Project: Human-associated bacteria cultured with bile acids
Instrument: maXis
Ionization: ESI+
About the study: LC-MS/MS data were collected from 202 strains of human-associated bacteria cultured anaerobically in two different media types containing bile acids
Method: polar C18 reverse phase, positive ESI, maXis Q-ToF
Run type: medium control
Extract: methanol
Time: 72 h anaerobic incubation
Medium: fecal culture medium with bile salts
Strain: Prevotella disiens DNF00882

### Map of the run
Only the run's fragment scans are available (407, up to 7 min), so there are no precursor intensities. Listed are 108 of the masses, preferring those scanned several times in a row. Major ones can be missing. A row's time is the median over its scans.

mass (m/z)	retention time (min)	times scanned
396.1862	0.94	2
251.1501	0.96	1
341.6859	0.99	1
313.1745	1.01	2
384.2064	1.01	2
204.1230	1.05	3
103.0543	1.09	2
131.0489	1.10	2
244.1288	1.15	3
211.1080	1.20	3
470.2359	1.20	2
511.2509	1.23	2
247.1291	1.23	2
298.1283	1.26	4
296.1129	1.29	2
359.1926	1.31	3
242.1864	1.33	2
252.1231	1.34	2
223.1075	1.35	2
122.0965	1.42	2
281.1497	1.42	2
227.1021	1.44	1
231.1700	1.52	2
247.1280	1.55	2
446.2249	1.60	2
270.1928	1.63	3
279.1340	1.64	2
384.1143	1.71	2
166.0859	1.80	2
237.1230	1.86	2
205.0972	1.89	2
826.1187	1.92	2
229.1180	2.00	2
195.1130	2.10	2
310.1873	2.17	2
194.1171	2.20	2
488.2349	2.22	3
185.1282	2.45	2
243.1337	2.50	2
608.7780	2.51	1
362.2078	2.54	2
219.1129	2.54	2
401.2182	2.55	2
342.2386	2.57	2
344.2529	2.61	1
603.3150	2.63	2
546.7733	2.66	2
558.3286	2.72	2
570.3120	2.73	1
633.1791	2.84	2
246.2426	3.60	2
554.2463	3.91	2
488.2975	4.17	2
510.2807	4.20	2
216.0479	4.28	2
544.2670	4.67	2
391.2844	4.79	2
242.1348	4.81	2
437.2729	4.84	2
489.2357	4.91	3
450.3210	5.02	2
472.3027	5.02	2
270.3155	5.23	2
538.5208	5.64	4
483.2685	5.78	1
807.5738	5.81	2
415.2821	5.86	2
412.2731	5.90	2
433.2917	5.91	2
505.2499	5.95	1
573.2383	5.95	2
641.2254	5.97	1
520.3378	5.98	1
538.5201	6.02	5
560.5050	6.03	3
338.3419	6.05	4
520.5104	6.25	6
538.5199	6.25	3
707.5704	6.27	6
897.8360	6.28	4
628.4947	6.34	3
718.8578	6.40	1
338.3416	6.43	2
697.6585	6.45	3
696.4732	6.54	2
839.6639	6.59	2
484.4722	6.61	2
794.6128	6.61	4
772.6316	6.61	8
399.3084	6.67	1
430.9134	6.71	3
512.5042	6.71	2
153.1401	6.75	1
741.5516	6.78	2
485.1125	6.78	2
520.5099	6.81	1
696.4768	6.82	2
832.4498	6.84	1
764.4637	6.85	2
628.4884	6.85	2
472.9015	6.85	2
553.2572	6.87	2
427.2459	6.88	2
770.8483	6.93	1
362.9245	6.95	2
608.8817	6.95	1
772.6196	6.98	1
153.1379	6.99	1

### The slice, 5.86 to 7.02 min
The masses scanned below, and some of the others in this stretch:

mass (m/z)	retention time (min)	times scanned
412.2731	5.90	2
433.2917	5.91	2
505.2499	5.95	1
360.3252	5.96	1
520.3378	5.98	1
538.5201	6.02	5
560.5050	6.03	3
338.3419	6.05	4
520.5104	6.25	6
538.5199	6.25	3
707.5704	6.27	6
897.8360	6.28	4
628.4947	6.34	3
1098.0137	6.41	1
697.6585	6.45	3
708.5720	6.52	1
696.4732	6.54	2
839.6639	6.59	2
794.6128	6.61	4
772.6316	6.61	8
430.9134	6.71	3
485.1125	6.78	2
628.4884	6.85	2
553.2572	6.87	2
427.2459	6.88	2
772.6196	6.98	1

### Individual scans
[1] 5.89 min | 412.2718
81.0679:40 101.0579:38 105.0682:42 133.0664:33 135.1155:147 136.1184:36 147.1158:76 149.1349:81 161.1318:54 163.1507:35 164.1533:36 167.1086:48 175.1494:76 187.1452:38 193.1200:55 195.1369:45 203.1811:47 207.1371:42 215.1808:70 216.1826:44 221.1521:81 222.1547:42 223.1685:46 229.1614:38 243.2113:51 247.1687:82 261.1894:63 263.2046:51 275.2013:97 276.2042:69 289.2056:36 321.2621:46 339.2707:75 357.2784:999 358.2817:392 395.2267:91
Tentative composition C22H38NO6+. This scan alone may not settle the call. Some main peaks are unassigned, so the spectrum may be mixed.

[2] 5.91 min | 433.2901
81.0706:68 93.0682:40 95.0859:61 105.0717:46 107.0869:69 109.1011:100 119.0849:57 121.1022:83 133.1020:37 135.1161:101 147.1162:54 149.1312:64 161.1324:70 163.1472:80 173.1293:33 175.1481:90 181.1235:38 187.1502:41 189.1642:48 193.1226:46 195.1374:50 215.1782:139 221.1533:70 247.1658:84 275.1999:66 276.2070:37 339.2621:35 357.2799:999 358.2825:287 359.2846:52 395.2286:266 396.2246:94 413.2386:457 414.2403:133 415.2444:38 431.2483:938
Tentative composition C24H42NaO5+. This ion alone may not settle the call.

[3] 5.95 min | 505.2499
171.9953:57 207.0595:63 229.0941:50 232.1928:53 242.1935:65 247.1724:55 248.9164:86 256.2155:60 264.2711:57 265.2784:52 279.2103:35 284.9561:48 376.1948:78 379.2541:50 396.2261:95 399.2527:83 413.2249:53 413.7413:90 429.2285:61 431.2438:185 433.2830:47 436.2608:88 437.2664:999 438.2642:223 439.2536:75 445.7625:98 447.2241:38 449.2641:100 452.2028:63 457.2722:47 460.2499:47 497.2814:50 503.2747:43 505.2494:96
Tentative composition C25H37N4O5S+. This scan alone may not settle the call. Some main peaks are unassigned, so the spectrum may be mixed.

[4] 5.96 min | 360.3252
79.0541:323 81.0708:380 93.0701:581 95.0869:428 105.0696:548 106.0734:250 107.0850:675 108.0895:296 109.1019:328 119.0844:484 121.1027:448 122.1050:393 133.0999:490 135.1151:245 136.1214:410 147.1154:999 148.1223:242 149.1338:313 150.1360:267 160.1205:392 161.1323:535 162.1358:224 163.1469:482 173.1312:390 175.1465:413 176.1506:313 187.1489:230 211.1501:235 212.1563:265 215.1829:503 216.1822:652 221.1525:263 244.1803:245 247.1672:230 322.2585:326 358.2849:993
Tentative composition C24H42NO+. This scan alone may not settle the call. Some main peaks are unassigned, so the spectrum may be mixed.

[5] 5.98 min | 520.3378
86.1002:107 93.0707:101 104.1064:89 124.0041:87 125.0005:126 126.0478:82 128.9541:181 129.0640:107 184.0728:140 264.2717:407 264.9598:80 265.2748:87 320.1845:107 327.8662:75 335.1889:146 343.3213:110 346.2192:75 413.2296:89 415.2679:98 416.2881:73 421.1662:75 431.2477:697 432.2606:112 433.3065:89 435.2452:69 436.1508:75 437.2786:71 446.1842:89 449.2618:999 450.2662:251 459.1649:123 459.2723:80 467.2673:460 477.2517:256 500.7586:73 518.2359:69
The ion is C26H51NO7P+. This scan alone may not settle the call. Some main peaks are unassigned, so the spectrum may be mixed.

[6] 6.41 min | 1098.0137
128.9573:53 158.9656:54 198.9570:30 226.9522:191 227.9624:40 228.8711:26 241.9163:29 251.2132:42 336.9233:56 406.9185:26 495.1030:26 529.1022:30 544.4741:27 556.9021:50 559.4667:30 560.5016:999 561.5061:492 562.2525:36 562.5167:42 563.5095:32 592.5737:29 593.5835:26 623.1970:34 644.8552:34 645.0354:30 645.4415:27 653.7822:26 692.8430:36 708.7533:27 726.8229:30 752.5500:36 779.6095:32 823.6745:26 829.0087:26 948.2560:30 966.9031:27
Tentative composition C68H134N2NaO6+. This ion alone may not settle the call. Some main peaks are unassigned, so the spectrum may be mixed.

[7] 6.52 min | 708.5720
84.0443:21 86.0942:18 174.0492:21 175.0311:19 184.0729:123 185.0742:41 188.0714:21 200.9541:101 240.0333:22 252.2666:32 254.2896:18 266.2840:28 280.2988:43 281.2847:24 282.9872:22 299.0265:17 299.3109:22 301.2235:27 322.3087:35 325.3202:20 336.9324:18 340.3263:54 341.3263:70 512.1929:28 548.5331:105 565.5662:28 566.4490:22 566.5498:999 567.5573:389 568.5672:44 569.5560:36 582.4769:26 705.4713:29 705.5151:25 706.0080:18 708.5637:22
Tentative composition C42H78NO7+. Estimated probability 0.54.
Peaks:
- 280.2988 = C19H38N+
- 548.5331 = C40H68+•
- 566.5498 = C36H72NO3+ loss of C6H6O4
- 568.5672 = C36H74NO3+ loss of C6H4O4

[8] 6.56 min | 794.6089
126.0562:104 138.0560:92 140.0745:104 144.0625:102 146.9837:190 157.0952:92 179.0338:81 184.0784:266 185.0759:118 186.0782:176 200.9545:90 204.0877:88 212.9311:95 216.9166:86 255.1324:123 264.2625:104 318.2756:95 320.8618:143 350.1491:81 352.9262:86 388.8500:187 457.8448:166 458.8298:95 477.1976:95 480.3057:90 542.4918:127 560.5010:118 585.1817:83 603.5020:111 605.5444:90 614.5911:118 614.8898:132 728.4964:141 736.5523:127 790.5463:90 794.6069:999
Tentative composition C44H85NNaO9+. This ion alone may not settle the call.

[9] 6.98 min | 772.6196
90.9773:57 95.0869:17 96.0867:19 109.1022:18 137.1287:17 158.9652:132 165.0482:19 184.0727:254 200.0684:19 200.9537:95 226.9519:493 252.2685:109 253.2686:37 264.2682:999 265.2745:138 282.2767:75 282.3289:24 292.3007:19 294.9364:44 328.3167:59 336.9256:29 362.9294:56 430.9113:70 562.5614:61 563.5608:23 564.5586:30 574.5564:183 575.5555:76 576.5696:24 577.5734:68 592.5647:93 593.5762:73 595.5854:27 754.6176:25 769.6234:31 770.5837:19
Tentatively the lipid PC O-36:2 (C44H86NO7P, [M+H]+). This scan alone may not settle the call. Estimated probability 0.61.
Peaks:
- 184.0727 = C5H15NO4P+
- 252.2685 = C17H34N+
- 264.2682 = C18H34N+
- 574.5564 = C38H72NO2+ loss of C6H15O5P
- 577.5734 = C42H73+
- 592.5647 = C38H74NO3+ loss of C6H13O4P

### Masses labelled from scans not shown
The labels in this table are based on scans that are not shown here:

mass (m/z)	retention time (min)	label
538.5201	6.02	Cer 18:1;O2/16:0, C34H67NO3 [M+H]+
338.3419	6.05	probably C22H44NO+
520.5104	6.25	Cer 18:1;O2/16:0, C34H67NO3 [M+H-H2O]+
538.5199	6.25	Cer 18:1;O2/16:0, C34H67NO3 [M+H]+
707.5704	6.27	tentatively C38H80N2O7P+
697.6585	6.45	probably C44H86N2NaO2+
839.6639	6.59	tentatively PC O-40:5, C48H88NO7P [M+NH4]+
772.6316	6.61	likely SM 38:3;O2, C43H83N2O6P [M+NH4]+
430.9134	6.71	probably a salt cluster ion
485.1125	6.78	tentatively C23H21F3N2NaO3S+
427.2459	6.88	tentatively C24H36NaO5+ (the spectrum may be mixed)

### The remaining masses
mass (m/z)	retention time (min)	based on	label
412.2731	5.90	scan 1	tentatively C22H38NO6+ (the spectrum may be mixed)
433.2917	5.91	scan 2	tentatively C24H42NaO5+
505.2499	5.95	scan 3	tentatively C25H37N4O5S+ (the spectrum may be mixed)
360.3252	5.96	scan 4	tentatively C24H42NO+ (the spectrum may be mixed)
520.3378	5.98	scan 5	probably C26H51NO7P+ (the spectrum may be mixed)
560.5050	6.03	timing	probably [M+Na]+ of the molecule that gives 538.5201 (Cer 18:1;O2/16:0)
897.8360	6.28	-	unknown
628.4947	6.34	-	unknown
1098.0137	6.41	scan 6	tentatively C68H134N2NaO6+ (the spectrum may be mixed)
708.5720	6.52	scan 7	tentatively C42H78NO7+
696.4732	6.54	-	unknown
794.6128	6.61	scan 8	tentatively C44H85NNaO9+
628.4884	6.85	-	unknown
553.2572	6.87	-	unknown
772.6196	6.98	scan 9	tentatively PC O-36:2, C44H86NO7P [M+H]+

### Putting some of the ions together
- At 6.02 min, 2 masses probably come from one molecule, Cer 18:1;O2/16:0 (C34H67NO3): 538.5201 [M+H]+ and 560.5050 [M+Na]+.